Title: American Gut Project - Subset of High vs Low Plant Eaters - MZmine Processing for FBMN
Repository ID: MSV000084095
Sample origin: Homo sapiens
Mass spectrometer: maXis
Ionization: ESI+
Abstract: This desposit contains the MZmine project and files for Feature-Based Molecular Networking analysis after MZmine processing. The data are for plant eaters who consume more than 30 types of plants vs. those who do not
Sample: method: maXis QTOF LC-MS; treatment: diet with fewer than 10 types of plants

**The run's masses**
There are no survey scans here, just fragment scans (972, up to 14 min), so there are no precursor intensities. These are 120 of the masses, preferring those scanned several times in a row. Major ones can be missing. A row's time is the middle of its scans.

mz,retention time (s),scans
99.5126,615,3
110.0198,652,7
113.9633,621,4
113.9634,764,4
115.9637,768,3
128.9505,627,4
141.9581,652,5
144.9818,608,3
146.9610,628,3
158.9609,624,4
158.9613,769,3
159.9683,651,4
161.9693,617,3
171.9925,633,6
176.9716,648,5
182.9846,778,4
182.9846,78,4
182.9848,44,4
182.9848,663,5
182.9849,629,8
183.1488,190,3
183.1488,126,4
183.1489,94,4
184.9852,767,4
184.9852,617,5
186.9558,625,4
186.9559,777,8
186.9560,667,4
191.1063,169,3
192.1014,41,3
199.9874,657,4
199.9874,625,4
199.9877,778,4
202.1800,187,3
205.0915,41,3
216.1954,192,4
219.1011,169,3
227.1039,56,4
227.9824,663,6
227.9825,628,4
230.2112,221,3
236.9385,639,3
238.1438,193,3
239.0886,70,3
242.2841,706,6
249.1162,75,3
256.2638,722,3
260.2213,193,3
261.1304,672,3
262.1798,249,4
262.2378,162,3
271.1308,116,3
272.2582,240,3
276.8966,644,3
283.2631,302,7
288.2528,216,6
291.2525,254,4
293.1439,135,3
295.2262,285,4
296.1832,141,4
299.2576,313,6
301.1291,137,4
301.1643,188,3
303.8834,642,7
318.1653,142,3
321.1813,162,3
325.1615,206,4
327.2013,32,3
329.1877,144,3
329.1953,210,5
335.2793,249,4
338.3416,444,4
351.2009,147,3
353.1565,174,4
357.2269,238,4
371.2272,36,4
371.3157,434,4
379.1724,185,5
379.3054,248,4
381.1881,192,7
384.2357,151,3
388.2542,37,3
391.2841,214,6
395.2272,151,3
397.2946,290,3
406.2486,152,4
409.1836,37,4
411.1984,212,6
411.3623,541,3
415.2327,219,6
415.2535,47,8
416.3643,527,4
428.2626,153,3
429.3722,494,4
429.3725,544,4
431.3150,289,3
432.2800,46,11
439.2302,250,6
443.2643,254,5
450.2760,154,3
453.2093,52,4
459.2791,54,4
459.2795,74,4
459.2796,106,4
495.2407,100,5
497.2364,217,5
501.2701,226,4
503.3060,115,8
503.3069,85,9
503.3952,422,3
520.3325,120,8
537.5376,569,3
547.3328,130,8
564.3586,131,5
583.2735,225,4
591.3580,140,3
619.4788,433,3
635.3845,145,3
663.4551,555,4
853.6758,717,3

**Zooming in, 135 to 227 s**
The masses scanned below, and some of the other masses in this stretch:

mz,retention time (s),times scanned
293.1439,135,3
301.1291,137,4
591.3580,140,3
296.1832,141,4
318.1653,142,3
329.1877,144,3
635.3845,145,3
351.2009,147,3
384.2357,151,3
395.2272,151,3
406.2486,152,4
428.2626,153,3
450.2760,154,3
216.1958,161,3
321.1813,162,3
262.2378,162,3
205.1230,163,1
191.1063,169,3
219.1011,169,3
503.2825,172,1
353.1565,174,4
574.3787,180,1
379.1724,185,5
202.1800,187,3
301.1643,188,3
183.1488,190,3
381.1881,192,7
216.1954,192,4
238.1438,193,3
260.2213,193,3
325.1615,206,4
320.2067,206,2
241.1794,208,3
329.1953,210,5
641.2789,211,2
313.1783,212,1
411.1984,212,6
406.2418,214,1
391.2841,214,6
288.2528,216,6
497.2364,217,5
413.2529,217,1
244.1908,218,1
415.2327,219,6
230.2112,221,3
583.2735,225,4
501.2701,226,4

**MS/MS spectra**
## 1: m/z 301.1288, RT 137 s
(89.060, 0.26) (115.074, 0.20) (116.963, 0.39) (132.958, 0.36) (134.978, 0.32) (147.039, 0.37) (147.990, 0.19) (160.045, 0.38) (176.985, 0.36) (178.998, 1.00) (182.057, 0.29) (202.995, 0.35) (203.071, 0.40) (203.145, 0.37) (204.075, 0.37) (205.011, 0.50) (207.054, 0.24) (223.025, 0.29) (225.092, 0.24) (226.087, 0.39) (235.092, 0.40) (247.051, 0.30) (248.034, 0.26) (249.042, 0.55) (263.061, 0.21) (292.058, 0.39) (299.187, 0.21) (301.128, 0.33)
Low-mass fragments fit 89.060 C4H9O2+. Often a marker: 89.060 (polyethylene glycol unit); isomers are possible. Formula: undetermined. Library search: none.

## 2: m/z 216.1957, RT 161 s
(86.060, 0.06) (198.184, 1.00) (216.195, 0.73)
Ion formula probably C12H26NO2+. Another ion of the same compound would help confirm this.
Fragment ions: 216.195 = C12H26NO2+ precursor; 198.184 = C12H24NO+; 86.060 = C4H8NO+

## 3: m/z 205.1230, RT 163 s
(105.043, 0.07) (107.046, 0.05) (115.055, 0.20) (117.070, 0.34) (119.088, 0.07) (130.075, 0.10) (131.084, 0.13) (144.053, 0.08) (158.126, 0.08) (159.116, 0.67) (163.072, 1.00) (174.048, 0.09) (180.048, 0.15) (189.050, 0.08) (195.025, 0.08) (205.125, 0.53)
Low-mass fragments fit 159.116 C12H15+, 117.070 C9H9+, 115.055 C9H7+. Formula: undetermined. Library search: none.

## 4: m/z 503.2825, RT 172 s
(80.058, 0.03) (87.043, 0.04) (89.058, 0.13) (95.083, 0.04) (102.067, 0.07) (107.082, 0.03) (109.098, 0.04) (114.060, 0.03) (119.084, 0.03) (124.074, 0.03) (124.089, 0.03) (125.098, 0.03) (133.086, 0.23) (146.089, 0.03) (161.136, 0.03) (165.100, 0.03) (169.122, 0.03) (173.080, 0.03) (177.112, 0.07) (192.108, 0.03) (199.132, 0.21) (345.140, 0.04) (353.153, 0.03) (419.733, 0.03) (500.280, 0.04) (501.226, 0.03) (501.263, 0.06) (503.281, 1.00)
Low-mass fragments fit 133.086 C6H13O3+, 119.084 C9H11+, 87.043 C4H7O2+. Often a marker: 133.086 (polyethylene glycol unit); isomers are possible. Formula: undetermined. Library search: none.

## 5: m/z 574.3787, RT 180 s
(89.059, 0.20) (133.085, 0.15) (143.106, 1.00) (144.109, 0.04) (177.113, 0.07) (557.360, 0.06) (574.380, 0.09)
Tentatively CCCCCC(=O)OCCOCCOCCOCCOCCOCCOCCOCCOCCOCCO (C26H52O12, [M+NH4]+). Class: Fatty Acyls.
Ranked candidates for C26H52O12 [M+NH4]+: CCCCCC(=O)OCCOCCOCCOCCOCCOCCOCCOCCOCCOCCO, p=0.67; CCC(C)(C)C(=O)OCCOCCOCCOCCOCCOCCOCCOCCOCCOCCO, p=0.04; other, p=0.29
Fragment ions: 574.380 = C26H56NO12+ precursor; 143.106 = C8H15O2+; 133.085 = C6H13O3+; 89.059 = C4H9O2+

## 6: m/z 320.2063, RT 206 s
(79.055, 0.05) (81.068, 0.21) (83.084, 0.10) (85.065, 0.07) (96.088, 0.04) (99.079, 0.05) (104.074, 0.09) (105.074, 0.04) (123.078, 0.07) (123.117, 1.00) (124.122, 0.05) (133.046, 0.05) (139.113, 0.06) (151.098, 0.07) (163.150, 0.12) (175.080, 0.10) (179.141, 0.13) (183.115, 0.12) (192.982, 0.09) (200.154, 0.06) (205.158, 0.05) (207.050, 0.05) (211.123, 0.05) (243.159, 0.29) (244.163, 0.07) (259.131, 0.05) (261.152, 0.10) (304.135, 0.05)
Ion formula probably C15H30NO6+. A better scan would help confirm this.
Fragment ions: 243.159 = C13H23O4+; 205.158 = C14H21O+; 123.117 = C9H15+; 99.079 = C6H11O+; 85.065 = C5H9O+; 79.055 = C6H7+

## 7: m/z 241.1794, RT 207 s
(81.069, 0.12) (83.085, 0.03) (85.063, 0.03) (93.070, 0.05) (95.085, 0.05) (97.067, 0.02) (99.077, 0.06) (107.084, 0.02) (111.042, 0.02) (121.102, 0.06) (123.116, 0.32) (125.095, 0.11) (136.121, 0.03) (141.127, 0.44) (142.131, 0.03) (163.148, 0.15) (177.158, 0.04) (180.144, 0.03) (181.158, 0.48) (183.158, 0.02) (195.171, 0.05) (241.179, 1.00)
Ion C14H25O3+, likely [M+H]+ of C14H24O3; structure open.
Ranked candidates for C14H24O3 [M+H]+: CCCCCCCCC(=O)CC1CCC(=O)O1 (in silico), p=0.19; other, p=0.81
Fragment ions: 241.179 = C14H25O3+ precursor; 181.158 = C12H21O+; 163.148 = C12H19+; 141.127 = C9H17O+; 123.116 = C9H15+; 95.085 = C7H11+; 93.070 = C7H9+; 83.085 = C6H11+; 81.069 = C6H9+

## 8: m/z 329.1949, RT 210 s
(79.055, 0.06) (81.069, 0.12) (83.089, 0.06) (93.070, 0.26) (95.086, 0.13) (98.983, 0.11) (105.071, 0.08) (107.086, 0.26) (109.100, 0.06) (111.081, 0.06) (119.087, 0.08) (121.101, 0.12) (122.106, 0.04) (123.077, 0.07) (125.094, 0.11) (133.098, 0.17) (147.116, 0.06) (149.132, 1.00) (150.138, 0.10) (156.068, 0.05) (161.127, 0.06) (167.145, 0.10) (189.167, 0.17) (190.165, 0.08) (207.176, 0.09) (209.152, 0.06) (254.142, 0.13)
Ion C17H29O6+, likely [M+H]+ of C17H28O6; structure open. Class: Carboxylic acids and derivatives.
Fragment ions: 209.152 = C13H21O2+; 149.132 = C11H17+; 147.116 = C11H15+; 121.101 = C9H13+; 111.081 = C7H11O+; 109.100 = C8H13+; 107.086 = C8H11+; 105.071 = C8H9+; 95.086 = C7H11+; 93.070 = C7H9+; 81.069 = C6H9+; 79.055 = C6H7+

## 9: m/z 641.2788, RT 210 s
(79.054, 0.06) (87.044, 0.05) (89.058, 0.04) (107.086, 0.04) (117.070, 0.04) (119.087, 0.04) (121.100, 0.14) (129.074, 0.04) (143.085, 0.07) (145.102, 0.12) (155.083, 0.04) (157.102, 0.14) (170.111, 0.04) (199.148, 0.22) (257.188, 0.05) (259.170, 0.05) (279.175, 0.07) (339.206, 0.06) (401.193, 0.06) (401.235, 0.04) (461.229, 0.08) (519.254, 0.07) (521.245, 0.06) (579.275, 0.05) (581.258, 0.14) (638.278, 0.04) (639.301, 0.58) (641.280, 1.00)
Losses from the precursor: C2H4O2 to 581.258. Low-mass fragments fit 157.102 C12H13+, 143.085 C11H11+, 117.070 C9H9+, 107.086 C8H11+, 87.044 C4H7O2+, 79.054 C6H7+. Formula: undetermined. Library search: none.

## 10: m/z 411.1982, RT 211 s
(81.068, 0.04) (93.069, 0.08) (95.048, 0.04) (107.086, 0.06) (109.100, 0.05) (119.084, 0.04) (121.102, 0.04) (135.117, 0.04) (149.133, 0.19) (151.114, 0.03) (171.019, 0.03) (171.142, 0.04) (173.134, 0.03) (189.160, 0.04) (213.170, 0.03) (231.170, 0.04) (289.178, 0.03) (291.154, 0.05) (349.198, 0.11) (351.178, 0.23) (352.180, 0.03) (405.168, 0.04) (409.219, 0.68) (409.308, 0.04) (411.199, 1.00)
Ion C19H32NaO8+, likely [M+Na]+ of C19H32O8; structure open.

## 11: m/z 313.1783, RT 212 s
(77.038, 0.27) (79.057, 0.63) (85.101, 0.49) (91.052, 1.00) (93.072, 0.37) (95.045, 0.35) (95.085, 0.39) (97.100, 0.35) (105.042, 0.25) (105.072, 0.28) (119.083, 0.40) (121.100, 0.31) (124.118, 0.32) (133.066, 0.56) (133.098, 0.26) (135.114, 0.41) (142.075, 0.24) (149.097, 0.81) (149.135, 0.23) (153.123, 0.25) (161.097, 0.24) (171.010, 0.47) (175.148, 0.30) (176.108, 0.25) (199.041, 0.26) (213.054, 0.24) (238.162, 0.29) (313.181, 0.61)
Ion formula probably C20H25O3+. A better scan would help confirm this. Some main peaks are unassigned, so the spectrum may be mixed.

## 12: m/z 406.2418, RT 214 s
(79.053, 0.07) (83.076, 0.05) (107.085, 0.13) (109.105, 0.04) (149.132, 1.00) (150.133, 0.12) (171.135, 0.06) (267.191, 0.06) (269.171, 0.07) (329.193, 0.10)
Comes out with scan 10, and together they fit one molecule, C19H32O8, as [M+Na]+ there and [M+NH4]+ here. That would make the ion C19H36NO8+.
Fragment ions: 149.132 = C11H17+; 107.085 = C8H11+; 79.053 = C6H7+

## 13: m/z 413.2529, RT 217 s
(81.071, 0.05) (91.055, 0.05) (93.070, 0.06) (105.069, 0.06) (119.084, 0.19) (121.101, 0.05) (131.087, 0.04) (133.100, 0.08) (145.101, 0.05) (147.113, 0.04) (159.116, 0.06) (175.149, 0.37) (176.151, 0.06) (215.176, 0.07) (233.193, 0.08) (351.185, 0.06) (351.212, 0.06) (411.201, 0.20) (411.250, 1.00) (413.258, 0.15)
Ion formula probably C22H37O7+. A better scan would help confirm this. Some main peaks are unassigned, so the spectrum may be mixed.

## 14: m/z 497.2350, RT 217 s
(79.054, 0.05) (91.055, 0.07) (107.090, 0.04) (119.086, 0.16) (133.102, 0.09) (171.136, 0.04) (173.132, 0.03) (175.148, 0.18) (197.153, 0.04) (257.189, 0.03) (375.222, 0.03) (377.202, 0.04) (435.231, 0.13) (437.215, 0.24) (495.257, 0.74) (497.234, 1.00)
Ion formula probably C23H38NaO10+.

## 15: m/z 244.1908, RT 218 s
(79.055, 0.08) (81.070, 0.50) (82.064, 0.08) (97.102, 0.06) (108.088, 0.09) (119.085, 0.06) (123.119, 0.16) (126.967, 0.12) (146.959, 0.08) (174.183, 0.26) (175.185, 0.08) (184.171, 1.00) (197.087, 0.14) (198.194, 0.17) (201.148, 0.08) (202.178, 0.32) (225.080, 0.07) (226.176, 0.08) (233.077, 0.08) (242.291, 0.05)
Composition C13H26NO3+; not identified further.

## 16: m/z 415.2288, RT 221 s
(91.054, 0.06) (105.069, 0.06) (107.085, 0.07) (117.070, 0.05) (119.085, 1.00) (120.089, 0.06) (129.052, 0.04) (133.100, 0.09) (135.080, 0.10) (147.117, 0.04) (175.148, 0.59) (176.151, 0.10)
Low-mass fragments fit 119.085 C9H11+, 107.085 C8H11+, 105.069 C8H9+, 91.054 C7H7+. Formula: undetermined. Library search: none.

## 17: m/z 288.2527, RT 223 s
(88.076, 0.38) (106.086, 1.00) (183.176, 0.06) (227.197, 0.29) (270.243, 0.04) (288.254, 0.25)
Ion C16H34NO3+, likely [M+H]+ of C16H33NO3; structure open. A better scan would help confirm this.
Ranked candidates for C16H33NO3 [M+H]+: N-[2-(2-hydroxyethoxy)ethyl]dodecanamide, CCCCCCCCCCCC(=O)NCCOCCO, p=0.15; Lauryl diethanolamide, CCCCCCCCCCCC(=O)N(CCO)CCO, p=0.04; other, p=0.81
Fragment ions: 288.254 = C16H34NO3+ precursor; 270.243 = C16H32NO2+; 106.086 = C4H12NO2+; 88.076 = C4H10NO+

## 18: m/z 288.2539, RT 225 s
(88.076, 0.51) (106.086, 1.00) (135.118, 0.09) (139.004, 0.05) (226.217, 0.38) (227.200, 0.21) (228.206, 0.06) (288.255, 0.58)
Candidate ion formulas, none certain: C16H34NO3+ 0.75. Top candidate: [M+H]+ of C16H33NO3. If C16H34NO3+: assigned ions: 227.200 C14H27O2+, 226.217 C14H28NO+, 135.118 C10H15+, 106.086 C4H12NO2+, 88.076 C4H10NO+. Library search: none. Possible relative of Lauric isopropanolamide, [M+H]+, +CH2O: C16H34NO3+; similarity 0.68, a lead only.

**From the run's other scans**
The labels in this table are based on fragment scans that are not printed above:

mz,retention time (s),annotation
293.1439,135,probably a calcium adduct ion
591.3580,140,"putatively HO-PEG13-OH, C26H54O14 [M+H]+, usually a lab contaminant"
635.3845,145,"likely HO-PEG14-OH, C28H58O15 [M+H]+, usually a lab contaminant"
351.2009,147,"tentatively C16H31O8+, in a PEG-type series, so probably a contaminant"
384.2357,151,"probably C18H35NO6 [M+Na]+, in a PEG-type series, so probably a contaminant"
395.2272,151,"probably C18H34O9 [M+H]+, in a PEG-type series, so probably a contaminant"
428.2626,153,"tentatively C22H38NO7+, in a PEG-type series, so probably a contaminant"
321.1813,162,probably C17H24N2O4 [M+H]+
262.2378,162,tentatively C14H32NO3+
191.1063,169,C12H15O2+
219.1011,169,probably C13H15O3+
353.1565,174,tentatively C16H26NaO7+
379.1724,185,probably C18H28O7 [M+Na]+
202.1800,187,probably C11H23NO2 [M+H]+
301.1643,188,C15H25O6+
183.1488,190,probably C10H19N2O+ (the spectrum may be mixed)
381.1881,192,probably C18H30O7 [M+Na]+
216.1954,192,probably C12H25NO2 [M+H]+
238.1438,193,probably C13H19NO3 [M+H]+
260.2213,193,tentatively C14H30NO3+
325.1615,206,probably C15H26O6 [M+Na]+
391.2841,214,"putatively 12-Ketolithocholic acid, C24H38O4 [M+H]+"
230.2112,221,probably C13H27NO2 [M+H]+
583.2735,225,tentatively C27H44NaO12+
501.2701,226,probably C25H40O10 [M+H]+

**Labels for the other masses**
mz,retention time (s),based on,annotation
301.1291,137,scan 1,not assigned
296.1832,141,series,"likely an ethoxylated polymer, in a series 44.026 Da apart in neutral mass"
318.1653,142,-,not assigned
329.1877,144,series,"likely an ethoxylated polymer, in a series 44.026 Da apart in neutral mass"
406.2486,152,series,"likely an ethoxylated polymer, in a series 44.026 Da apart in neutral mass"
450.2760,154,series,"likely an ethoxylated polymer, in a series 44.026 Da apart in neutral mass"
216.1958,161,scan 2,tentatively C12H26NO2+
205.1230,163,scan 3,not assigned
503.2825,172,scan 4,not assigned
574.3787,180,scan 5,"tentatively CCCCCC(=O)OCCOCCOCCOCCOCCOCCOCCOCCOCCOCCO, C26H52O12 [M+NH4]+, usually a lab contaminant"
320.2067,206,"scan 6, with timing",probably [M+NH4]+ of the molecule that gives 325.1615 (C15H26O6)
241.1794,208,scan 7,probably C14H24O3 [M+H]+
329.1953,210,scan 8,probably C17H28O6 [M+H]+
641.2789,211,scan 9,not assigned
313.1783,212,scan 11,tentatively C20H25O3+ (the spectrum may be mixed)
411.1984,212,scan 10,probably C19H32O8 [M+Na]+
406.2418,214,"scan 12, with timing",probably [M+NH4]+ of the molecule that gives 411.1984 (C19H32O8)
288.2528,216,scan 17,probably C16H33NO3 [M+H]+
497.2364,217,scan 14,tentatively C23H38NaO10+
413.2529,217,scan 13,tentatively C22H37O7+ (the spectrum may be mixed)
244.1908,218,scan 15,probably C13H26NO3+
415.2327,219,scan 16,not assigned

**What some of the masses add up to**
- At 206 s, 2 masses probably come from one molecule, C15H26O6: 325.1615 [M+Na]+ and 320.2067 [M+NH4]+.
- At 212 s, 2 masses probably come from one molecule, C19H32O8: 411.1984 [M+Na]+ and 406.2418 [M+NH4]+.